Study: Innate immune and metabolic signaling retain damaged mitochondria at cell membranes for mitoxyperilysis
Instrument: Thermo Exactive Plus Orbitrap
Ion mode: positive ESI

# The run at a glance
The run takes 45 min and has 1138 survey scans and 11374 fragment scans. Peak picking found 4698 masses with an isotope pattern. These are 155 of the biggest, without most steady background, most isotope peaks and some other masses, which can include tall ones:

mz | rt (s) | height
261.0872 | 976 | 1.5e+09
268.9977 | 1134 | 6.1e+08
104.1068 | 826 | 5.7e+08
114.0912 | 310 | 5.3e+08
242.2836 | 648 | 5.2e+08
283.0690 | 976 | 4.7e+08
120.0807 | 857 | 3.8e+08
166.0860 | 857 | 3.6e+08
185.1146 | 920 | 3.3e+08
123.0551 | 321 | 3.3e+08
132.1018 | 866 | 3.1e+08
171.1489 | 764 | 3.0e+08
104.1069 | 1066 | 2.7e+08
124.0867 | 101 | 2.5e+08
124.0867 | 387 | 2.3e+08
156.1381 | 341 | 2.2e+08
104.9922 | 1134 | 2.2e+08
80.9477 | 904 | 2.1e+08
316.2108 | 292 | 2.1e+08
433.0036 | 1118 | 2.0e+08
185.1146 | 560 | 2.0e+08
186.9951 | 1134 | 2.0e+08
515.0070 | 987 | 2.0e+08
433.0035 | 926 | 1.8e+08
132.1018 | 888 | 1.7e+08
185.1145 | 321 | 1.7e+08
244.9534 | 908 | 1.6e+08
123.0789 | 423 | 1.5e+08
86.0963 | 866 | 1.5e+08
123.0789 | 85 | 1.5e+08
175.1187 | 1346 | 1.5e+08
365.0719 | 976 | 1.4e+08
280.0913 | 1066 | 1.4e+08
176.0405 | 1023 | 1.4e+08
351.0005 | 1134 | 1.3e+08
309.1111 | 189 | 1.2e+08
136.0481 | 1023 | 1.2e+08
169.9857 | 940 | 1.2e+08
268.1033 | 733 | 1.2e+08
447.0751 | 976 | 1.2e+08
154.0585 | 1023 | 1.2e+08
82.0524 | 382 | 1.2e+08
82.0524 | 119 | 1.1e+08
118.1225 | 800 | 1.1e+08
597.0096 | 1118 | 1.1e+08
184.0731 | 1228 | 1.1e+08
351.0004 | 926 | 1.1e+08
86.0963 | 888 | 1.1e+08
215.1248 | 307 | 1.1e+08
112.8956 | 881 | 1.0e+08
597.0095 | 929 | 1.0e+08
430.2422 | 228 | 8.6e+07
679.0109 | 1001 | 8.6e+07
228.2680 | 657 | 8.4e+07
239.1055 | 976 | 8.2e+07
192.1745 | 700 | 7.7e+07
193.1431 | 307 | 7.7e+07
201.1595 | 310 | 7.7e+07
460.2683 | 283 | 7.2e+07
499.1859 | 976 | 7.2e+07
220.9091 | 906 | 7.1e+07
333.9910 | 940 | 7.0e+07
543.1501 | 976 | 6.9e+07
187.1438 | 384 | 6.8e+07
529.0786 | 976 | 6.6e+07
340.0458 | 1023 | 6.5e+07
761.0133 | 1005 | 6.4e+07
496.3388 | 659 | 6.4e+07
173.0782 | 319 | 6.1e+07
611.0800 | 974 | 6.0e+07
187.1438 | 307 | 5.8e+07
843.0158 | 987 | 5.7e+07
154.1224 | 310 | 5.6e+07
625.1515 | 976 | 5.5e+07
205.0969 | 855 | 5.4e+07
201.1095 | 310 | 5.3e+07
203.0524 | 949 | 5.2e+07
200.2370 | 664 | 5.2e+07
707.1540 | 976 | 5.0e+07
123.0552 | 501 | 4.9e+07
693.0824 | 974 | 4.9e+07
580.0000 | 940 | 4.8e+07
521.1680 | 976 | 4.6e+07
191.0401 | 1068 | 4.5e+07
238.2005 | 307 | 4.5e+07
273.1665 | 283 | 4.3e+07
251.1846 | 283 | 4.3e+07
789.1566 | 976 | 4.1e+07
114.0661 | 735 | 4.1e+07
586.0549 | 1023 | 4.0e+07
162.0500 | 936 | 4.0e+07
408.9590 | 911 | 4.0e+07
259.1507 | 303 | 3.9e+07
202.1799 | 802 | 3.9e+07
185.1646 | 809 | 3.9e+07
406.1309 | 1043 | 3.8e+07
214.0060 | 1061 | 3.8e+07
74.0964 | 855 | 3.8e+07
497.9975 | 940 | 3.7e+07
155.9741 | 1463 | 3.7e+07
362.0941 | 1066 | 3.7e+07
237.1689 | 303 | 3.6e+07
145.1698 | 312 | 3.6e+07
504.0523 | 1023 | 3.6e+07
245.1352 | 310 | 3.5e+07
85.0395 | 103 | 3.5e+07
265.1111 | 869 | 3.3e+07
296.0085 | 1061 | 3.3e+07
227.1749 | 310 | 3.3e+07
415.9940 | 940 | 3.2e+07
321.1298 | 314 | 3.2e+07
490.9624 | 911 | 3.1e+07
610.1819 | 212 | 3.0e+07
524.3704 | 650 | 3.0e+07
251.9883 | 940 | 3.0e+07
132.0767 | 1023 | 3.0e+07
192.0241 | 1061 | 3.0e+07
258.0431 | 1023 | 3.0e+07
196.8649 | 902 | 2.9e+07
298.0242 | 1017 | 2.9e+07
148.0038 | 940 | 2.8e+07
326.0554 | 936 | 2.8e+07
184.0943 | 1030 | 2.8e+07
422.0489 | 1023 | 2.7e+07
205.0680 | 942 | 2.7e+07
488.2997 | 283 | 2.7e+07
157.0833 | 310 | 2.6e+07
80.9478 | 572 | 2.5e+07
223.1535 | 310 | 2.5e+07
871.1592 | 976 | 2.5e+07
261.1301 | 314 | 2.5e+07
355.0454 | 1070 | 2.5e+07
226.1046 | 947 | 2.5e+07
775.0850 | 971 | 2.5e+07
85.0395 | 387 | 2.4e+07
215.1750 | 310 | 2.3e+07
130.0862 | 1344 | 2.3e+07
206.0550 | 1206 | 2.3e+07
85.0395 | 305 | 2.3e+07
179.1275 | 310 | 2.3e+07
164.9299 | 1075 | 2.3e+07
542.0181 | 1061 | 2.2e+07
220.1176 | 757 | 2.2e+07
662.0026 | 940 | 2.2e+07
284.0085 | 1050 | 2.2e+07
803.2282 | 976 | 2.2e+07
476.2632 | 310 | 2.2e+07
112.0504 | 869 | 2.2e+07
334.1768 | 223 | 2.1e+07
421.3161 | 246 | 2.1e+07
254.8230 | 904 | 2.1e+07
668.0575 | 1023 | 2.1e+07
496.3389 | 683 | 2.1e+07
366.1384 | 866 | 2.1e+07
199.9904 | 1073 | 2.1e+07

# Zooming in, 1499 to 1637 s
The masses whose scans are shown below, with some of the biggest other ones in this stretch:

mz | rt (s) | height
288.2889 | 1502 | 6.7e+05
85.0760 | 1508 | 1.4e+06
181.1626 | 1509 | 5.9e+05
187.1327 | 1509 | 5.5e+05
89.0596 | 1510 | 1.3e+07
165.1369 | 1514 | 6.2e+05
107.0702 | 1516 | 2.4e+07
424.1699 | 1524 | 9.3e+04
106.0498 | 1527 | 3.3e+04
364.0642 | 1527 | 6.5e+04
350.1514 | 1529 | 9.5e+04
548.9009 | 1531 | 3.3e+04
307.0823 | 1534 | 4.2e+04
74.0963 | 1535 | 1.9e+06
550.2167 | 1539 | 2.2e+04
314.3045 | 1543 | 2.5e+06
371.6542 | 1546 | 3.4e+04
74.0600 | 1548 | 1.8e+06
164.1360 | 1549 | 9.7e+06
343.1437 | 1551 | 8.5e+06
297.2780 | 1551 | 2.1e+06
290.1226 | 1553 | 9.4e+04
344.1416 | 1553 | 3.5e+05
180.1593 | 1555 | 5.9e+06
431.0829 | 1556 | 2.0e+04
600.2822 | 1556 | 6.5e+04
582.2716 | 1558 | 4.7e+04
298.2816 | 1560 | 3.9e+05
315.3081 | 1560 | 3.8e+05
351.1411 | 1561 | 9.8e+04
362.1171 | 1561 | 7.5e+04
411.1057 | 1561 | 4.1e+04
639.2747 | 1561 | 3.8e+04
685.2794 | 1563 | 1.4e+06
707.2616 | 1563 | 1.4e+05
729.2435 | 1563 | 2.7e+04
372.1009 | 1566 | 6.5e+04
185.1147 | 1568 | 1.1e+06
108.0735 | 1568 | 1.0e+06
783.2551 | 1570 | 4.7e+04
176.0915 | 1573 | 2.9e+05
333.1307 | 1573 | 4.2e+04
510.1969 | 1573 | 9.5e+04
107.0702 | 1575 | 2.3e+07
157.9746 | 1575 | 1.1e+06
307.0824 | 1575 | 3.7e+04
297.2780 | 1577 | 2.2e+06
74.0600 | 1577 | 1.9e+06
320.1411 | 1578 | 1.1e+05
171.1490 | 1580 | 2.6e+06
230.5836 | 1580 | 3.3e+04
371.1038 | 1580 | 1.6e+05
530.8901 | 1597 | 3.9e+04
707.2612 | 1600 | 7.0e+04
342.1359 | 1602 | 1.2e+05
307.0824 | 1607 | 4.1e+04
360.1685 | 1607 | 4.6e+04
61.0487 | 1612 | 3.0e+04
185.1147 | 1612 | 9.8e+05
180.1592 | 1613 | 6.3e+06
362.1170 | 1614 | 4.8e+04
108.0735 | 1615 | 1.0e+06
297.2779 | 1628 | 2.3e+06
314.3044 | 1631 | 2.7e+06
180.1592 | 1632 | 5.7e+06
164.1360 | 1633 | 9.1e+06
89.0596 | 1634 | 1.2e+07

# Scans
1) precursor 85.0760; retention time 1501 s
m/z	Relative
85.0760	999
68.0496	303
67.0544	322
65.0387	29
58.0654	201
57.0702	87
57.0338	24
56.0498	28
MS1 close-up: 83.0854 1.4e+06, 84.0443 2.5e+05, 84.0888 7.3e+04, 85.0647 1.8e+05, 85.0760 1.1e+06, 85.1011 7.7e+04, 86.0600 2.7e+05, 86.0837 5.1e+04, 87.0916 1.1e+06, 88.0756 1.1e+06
Ion C4H9N2+, likely [M+H]+ of C4H8N2; structure open.
Ranked candidates for C4H8N2 [M+H]+:
- 4-aminobutanenitrile, N#CCCCN, p=0.11
- not listed, p=0.89
Fragment ions:
- 56.0498: C3H6N+ (loss of CH3N)
- 58.0654: C3H8N+ (loss of HCN)
- 68.0496: C4H6N+ (loss of NH3)
- 85.0760: C4H9N2+ (precursor)

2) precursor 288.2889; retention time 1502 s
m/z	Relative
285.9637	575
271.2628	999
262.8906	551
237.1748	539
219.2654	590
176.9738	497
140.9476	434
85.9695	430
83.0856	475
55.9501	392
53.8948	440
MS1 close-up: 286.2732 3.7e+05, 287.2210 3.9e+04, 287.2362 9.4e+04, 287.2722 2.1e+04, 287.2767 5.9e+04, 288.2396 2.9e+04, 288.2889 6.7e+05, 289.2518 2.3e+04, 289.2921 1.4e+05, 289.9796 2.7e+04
Ion formula C17H38NO2+; adduct and structure open. Much of the strong signal is not assigned to this ion.

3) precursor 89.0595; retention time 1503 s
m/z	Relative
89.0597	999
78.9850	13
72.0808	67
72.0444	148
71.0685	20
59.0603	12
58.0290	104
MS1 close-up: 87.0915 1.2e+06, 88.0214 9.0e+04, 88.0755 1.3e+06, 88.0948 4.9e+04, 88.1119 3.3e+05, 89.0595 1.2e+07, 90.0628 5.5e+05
Ion formula C4H9O2+; adduct and structure open. This ion alone may not settle the call.

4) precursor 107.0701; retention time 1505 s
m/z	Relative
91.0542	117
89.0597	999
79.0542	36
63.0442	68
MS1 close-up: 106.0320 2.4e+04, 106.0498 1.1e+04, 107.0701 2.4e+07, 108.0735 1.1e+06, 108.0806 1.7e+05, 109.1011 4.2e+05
[M+H]+ of C4H10O3, probably Diethylene glycol, OCCOCCO. Likely class: Organooxygen compounds.
Ranked candidates for C4H10O3 [M+H]+:
- Diethylene glycol, OCCOCCO, p=0.71
- not listed, p=0.29
Fragment ions:
- 63.0442: C2H7O2+ (loss of C2H4O)
- 89.0597: C4H9O2+ (loss of H2O)

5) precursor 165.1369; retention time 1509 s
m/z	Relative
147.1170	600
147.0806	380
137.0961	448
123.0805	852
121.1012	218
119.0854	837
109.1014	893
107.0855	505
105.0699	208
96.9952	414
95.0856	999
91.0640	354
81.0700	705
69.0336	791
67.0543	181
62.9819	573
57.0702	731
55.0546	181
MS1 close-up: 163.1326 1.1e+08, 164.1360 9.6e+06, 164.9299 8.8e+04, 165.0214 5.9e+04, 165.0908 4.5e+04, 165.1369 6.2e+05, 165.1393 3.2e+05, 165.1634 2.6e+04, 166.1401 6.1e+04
By mass alone: 121.1012 C9H13+, 119.0854 C9H11+, 109.1014 C8H13+, 107.0855 C8H11+, 105.0699 C8H9+, 95.0856 C7H11+, 81.0700 C6H9+, 67.0543 C5H7+, 57.0702 C4H9+, 55.0546 C4H7+. Formula: undetermined. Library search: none. The spectrum may be mixed.

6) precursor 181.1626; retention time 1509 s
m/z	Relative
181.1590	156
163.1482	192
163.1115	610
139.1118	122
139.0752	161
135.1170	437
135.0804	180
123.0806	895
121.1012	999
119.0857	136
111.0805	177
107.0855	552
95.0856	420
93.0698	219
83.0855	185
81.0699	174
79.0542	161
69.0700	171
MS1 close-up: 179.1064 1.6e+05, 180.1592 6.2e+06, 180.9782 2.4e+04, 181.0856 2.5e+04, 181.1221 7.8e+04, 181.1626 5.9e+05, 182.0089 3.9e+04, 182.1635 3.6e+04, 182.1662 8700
Formula: undetermined. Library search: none.

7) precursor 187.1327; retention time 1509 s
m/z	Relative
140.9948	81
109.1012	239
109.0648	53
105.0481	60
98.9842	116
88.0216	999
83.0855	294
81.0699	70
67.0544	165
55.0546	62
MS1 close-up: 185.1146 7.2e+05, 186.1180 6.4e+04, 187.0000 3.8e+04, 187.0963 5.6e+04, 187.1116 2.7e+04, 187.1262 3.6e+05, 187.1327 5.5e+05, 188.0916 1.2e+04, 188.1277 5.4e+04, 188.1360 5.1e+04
Tentative composition C10H19O3+.

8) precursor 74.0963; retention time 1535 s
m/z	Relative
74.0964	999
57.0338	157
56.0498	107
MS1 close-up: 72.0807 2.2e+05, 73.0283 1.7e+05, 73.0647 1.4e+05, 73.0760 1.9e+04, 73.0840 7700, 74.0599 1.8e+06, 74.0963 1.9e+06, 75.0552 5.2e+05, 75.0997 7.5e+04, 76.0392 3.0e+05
Tentative composition C4H12N+.

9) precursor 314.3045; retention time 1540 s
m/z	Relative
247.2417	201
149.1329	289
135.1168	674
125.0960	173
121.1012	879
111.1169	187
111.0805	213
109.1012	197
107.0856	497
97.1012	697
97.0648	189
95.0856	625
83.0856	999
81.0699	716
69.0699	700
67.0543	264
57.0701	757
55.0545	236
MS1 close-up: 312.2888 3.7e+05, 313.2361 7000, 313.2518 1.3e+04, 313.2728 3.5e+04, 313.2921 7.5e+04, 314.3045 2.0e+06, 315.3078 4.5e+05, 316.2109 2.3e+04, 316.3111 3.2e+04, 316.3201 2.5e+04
Ion C19H40NO2+, likely [M+NH4]+ of C19H36O2; structure open. Likely class: Fatty Acyls.
Fragment ions:
- 55.0545: C4H7+
- 57.0701: C4H9+
- 67.0543: C5H7+
- 69.0699: C5H9+
- 81.0699: C6H9+
- 83.0856: C6H11+
- 95.0856: C7H11+
- 97.0648: C6H9O+
- 97.1012: C7H13+
- 107.0856: C8H11+
- 109.1012: C8H13+
- 111.0805: C7H11O+
- 111.1169: C8H15+
- 121.1012: C9H13+
- 125.0960: C8H13O+
- 135.1168: C10H15+
- 149.1329: C11H17+
- 247.2417: C18H31+

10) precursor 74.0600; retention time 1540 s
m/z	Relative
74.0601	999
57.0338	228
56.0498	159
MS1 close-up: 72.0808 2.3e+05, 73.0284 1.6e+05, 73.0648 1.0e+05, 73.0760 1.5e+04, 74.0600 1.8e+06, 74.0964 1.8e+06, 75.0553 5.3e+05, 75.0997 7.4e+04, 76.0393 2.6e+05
Ion C3H8NO+, likely [M+H]+ of C3H7NO; structure open.
Ranked candidates for C3H7NO [M+H]+:
- Propanamide, CCC(N)=O, p=0.37
- Aminoacetone, CC(=O)CN, p=0.20
- not listed, p=0.43
Fragment ions:
- 56.0498: C3H6N+ (loss of H2O)
- 57.0338: C3H5O+ (loss of NH3)
- 74.0601: C3H8NO+ (precursor)

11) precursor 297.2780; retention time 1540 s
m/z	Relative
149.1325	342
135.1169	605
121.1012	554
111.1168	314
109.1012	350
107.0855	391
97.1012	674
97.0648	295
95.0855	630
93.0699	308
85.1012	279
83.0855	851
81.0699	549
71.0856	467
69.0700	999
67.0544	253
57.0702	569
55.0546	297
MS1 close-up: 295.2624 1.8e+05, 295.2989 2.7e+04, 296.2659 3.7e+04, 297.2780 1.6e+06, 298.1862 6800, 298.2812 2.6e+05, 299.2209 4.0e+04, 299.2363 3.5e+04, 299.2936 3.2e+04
Tentatively the lipid FA 18:1 methyl ester (C19H36O2, [M+H]+).
Fragment ions:
- 55.0546: C4H7+
- 57.0702: C4H9+
- 67.0544: C5H7+
- 69.0700: C5H9+
- 71.0856: C5H11+
- 81.0699: C6H9+
- 83.0855: C6H11+
- 85.1012: C6H13+
- 93.0699: C7H9+
- 95.0855: C7H11+
- 97.0648: C6H9O+
- 97.1012: C7H13+
- 107.0855: C8H11+
- 109.1012: C8H13+
- 111.1168: C8H15+
- 121.1012: C9H13+
- 135.1169: C10H15+
- 149.1325: C11H17+

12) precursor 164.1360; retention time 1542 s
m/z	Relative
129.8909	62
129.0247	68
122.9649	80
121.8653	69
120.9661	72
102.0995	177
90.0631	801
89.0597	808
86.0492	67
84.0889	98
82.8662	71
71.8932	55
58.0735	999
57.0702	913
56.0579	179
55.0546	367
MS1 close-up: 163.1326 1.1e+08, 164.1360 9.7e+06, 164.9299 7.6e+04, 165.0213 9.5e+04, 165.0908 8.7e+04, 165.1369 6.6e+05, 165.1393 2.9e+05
Formula: undetermined. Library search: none.

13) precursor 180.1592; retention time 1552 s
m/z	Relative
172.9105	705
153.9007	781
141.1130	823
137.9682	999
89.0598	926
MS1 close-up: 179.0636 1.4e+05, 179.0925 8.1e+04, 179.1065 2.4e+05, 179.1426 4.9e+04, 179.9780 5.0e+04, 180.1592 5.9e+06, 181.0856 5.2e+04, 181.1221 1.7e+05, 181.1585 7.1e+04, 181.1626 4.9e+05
Reads as inorganic or metal-containing ion. A better scan would help confirm this.

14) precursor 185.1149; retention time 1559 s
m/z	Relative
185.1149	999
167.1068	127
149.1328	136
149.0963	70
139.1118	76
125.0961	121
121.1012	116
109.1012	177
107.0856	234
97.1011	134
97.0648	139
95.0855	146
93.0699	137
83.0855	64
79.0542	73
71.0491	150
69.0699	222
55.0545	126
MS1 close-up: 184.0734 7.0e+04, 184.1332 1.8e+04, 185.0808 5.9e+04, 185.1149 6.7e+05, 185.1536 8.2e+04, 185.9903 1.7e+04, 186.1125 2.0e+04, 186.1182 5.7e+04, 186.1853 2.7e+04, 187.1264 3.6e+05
Formula: undetermined. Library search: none.

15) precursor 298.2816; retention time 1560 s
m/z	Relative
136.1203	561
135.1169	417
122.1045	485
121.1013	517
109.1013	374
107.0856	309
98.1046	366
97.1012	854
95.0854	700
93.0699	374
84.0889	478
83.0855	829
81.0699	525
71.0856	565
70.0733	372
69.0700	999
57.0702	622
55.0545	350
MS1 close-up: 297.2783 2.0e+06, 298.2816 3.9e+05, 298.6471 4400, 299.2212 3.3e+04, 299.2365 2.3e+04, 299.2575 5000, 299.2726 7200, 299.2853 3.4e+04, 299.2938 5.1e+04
Tentatively the lipid FA 18:1 methyl ester (C19H36O2, [M+H]+). The selected precursor is its M+1 isotope peak.

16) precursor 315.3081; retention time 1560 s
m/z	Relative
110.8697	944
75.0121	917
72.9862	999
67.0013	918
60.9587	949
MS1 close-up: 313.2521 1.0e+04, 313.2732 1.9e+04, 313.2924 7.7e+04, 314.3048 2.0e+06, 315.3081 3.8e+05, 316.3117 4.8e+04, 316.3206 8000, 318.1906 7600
Ion formula C19H40NO2+; adduct and structure open. The selected precursor is its M+1 isotope peak.

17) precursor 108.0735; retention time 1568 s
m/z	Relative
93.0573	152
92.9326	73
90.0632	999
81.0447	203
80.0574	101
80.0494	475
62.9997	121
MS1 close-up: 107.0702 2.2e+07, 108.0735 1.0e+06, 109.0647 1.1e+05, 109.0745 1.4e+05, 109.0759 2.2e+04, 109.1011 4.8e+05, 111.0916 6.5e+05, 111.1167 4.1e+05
Tentative composition C4H11O3+. The selected precursor is its M+1 isotope peak.

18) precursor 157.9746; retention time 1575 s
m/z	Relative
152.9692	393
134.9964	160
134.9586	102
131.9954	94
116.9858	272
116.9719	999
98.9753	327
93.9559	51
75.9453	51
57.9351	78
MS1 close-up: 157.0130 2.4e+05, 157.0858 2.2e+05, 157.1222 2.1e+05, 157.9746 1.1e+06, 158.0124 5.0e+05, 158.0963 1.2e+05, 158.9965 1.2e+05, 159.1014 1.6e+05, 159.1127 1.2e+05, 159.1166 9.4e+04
Reads as inorganic or metal-containing ion.

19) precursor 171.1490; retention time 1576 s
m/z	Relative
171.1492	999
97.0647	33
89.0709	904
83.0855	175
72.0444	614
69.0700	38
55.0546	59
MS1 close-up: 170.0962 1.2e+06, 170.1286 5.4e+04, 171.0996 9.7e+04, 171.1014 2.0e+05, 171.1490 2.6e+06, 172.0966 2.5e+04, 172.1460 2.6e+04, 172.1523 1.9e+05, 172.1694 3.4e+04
Ion C9H19N2O+, likely [M+H]+ of C9H18N2O; structure open.
Ranked candidates for C9H18N2O [M+H]+:
- 3-Cyclohexyl-1,1-dimethylurea, CN(C)C(=O)NC1CCCCC1, p=0.28
- not listed, p=0.72
Fragment ions:
- 55.0546: C4H7+
- 69.0700: C5H9+
- 72.0444: C3H6NO+ (loss of C6H13N)
- 83.0855: C6H11+ (loss of C3H8N2O)
- 89.0709: C3H9N2O+ (loss of C6H10)
- 171.1492: C9H19N2O+ (precursor)

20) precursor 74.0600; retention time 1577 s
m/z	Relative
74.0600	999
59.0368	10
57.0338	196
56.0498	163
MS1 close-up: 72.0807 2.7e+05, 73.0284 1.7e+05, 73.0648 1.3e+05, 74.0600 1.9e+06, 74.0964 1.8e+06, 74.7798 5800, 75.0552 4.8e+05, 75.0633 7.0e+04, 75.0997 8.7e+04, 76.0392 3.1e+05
Ion C3H8NO+, likely [M+H]+ of C3H7NO; structure open.
Ranked candidates for C3H7NO [M+H]+:
- Propanamide, CCC(N)=O, p=0.37
- Aminoacetone, CC(=O)CN, p=0.20
- not listed, p=0.43
Fragment ions:
- 56.0498: C3H6N+ (loss of H2O)
- 57.0338: C3H5O+ (loss of NH3)
- 74.0600: C3H8NO+ (precursor)

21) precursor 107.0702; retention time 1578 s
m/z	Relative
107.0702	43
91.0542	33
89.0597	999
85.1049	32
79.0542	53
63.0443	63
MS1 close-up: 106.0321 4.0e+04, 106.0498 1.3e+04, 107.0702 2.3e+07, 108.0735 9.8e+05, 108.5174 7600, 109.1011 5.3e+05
[M+H]+ of C4H10O3, probably Diethylene glycol, OCCOCCO. Likely class: Organooxygen compounds.
Ranked candidates for C4H10O3 [M+H]+:
- Diethylene glycol, OCCOCCO, p=0.71
- not listed, p=0.29
Fragment ions:
- 63.0443: C2H7O2+ (loss of C2H4O)
- 89.0597: C4H9O2+ (loss of H2O)
- 107.0702: C4H11O3+ (precursor)

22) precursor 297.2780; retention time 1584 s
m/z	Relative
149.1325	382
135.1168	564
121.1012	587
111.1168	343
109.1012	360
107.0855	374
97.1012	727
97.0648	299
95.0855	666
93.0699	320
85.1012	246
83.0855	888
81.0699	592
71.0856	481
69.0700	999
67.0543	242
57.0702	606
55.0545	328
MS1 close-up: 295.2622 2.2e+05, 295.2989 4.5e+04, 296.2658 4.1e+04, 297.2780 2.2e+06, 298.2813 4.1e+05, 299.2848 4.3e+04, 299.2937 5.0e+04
Tentatively the lipid FA 18:1 methyl ester (C19H36O2, [M+H]+).
Fragment ions:
- 55.0545: C4H7+
- 57.0702: C4H9+
- 67.0543: C5H7+
- 69.0700: C5H9+
- 71.0856: C5H11+
- 81.0699: C6H9+
- 83.0855: C6H11+
- 85.1012: C6H13+
- 93.0699: C7H9+
- 95.0855: C7H11+
- 97.0648: C6H9O+
- 97.1012: C7H13+
- 107.0855: C8H11+
- 109.1012: C8H13+
- 111.1168: C8H15+
- 121.1012: C9H13+
- 135.1168: C10H15+
- 149.1325: C11H17+

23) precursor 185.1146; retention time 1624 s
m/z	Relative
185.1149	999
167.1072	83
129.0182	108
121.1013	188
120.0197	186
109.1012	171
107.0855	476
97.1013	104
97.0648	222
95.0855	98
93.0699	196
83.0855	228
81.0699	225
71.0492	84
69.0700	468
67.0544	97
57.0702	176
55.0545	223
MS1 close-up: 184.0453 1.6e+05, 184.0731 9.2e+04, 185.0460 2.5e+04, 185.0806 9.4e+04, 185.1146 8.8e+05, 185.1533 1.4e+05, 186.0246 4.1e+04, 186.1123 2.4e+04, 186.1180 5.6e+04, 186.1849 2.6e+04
By mass alone: 57.0702 C4H9+. Ranked ion formulas (unconfirmed): C8H18NaO3+ 0.29. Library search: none.

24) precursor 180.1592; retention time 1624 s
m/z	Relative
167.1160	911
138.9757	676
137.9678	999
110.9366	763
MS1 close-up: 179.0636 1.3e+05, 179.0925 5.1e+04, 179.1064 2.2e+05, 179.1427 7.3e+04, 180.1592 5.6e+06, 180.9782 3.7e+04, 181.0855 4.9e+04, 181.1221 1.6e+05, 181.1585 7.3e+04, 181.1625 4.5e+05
Reads as inorganic or metal-containing ion. A better scan would help confirm this.

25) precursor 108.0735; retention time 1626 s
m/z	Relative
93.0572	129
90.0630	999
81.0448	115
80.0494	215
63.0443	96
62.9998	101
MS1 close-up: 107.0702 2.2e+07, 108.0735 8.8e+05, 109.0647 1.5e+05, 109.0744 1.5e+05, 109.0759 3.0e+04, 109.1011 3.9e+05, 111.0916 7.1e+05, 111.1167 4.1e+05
Ion formula C4H11O3+; adduct and structure open. The selected precursor is its M+1 isotope peak.

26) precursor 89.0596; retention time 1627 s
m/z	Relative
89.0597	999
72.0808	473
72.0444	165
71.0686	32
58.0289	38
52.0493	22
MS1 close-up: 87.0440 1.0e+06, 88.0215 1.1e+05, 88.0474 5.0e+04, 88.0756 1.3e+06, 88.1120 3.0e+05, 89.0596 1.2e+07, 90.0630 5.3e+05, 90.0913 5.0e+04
By mass alone: 58.0289 C2H4NO+. Formula: undetermined. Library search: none.

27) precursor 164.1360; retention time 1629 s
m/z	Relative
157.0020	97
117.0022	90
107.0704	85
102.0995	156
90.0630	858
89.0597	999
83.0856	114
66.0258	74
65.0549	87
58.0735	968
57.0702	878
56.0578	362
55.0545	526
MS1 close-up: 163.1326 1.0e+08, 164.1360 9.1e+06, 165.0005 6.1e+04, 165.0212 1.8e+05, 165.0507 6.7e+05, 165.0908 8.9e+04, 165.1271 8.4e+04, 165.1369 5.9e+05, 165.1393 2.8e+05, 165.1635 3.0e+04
Formula: undetermined. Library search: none.

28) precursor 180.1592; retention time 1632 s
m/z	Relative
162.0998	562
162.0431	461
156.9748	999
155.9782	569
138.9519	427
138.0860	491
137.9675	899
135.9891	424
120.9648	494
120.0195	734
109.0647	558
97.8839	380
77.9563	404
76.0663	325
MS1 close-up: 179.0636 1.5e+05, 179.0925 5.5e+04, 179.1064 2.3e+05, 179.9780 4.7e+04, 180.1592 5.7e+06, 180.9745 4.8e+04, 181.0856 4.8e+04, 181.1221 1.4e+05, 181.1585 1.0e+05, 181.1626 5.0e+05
Reads as inorganic or metal-containing ion. A better scan would help confirm this.

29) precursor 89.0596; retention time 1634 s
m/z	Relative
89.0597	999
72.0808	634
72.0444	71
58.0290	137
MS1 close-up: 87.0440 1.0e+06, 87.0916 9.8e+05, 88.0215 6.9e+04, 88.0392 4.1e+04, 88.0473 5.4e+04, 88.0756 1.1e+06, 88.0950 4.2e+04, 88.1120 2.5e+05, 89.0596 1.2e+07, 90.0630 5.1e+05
Tentative composition C4H9O2+. This ion alone may not settle the call.

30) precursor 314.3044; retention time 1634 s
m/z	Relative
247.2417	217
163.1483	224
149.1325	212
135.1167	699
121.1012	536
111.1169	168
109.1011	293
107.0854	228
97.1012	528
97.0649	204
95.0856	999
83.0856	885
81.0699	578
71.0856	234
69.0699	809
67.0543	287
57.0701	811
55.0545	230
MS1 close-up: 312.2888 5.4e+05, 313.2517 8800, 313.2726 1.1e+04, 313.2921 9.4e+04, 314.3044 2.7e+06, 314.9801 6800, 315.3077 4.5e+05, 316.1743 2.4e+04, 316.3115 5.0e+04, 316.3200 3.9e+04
Ion C19H40NO2+, likely [M+NH4]+ of C19H36O2; structure open. Likely class: Fatty Acyls.
Fragment ions:
- 55.0545: C4H7+
- 57.0701: C4H9+
- 67.0543: C5H7+
- 69.0699: C5H9+
- 71.0856: C5H11+
- 81.0699: C6H9+
- 83.0856: C6H11+
- 95.0856: C7H11+
- 97.0649: C6H9O+
- 97.1012: C7H13+
- 107.0854: C8H11+
- 109.1011: C8H13+
- 111.1169: C8H15+
- 121.1012: C9H13+
- 135.1167: C10H15+
- 149.1325: C11H17+
- 163.1483: C12H19+
- 247.2417: C18H31+

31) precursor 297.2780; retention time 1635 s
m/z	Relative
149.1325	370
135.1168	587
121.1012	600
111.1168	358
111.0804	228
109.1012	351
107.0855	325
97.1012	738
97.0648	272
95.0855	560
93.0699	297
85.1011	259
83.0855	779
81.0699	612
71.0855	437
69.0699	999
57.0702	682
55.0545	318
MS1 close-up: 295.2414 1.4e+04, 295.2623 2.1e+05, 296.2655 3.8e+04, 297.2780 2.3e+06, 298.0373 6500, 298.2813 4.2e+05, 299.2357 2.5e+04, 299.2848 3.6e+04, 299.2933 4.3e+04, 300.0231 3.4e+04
Tentatively the lipid FA 18:1 methyl ester (C19H36O2, [M+H]+).
Fragment ions:
- 55.0545: C4H7+
- 57.0702: C4H9+
- 69.0699: C5H9+
- 71.0855: C5H11+
- 81.0699: C6H9+
- 83.0855: C6H11+
- 85.1011: C6H13+
- 93.0699: C7H9+
- 95.0855: C7H11+
- 97.0648: C6H9O+
- 97.1012: C7H13+
- 107.0855: C8H11+
- 109.1012: C8H13+
- 111.0804: C7H11O+
- 111.1168: C8H15+
- 121.1012: C9H13+
- 135.1168: C10H15+
- 149.1325: C11H17+

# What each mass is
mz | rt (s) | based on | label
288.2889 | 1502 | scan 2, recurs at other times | probably C17H38NO2+ (the spectrum may be mixed) (perhaps background, or a peak's tail)
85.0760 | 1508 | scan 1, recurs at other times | probably C4H8N2 [M+H]+ (perhaps background, or a peak's tail)
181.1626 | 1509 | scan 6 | unknown
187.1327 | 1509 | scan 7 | tentatively C10H19O3+
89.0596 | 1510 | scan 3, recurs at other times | probably C4H9O2+ (perhaps background, or a peak's tail)
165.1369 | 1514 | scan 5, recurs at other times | unknown (perhaps background, or a peak's tail)
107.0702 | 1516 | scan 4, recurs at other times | likely Diethylene glycol, C4H10O3 [M+H]+, usually a lab contaminant (perhaps background, or a peak's tail)
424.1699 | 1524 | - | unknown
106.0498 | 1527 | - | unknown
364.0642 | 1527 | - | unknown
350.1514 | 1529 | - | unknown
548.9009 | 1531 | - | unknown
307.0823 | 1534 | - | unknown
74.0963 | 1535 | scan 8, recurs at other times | tentatively C4H12N+ (perhaps background, or a peak's tail)
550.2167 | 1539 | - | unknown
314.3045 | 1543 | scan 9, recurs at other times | probably C19H36O2 [M+NH4]+ (perhaps background, or a peak's tail)
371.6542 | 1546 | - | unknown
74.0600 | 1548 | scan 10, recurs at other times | probably C3H7NO [M+H]+ (perhaps background, or a peak's tail)
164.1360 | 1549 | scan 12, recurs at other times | unknown (perhaps background, or a peak's tail)
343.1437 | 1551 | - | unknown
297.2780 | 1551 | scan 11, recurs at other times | tentatively FA 18:1 methyl ester, C19H36O2 [M+H]+ (perhaps background, or a peak's tail)
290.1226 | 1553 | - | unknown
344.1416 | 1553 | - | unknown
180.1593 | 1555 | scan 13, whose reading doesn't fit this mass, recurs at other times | unknown (perhaps background, or a peak's tail)
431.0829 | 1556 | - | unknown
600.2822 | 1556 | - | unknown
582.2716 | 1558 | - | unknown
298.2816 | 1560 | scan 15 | perhaps an isotope peak of C19H37O2+
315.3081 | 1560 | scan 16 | perhaps an isotope peak of C19H40NO2+
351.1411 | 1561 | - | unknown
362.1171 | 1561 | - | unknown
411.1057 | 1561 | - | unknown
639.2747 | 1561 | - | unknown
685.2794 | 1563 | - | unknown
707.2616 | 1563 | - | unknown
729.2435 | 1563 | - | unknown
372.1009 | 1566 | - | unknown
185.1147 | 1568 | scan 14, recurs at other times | unknown (perhaps background, or a peak's tail)
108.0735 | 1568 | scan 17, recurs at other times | perhaps an isotope peak of C4H11O3+ (perhaps background, or a peak's tail)
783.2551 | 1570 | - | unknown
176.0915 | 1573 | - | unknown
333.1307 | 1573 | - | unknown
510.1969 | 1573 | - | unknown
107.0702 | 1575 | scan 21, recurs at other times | likely Diethylene glycol, C4H10O3 [M+H]+, usually a lab contaminant (perhaps background, or a peak's tail)
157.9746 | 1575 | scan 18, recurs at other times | probably an inorganic or metal-containing ion (perhaps background, or a peak's tail)
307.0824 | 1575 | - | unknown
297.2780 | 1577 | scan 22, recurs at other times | tentatively FA 18:1 methyl ester, C19H36O2 [M+H]+ (perhaps background, or a peak's tail)
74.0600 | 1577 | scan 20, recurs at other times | probably C3H7NO [M+H]+ (perhaps background, or a peak's tail)
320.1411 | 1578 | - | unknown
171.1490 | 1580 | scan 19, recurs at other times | probably C9H18N2O [M+H]+ (perhaps background, or a peak's tail)
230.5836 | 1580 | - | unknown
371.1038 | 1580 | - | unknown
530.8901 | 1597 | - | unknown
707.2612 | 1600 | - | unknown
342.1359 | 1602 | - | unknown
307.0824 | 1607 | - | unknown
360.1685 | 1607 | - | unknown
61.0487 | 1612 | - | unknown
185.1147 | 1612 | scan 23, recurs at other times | unknown (perhaps background, or a peak's tail)
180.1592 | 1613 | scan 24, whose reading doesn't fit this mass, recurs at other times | unknown (perhaps background, or a peak's tail)
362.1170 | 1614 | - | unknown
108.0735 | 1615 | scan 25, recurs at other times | perhaps an isotope peak of C4H11O3+ (perhaps background, or a peak's tail)
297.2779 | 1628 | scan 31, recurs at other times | tentatively FA 18:1 methyl ester, C19H36O2 [M+H]+ (perhaps background, or a peak's tail)
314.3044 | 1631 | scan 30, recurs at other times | probably C19H36O2 [M+NH4]+ (perhaps background, or a peak's tail)
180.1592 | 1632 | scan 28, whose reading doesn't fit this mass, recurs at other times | unknown (perhaps background, or a peak's tail)
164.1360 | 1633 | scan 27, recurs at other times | unknown (perhaps background, or a peak's tail)
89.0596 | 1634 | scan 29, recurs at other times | tentatively C4H9O2+ (perhaps background, or a peak's tail)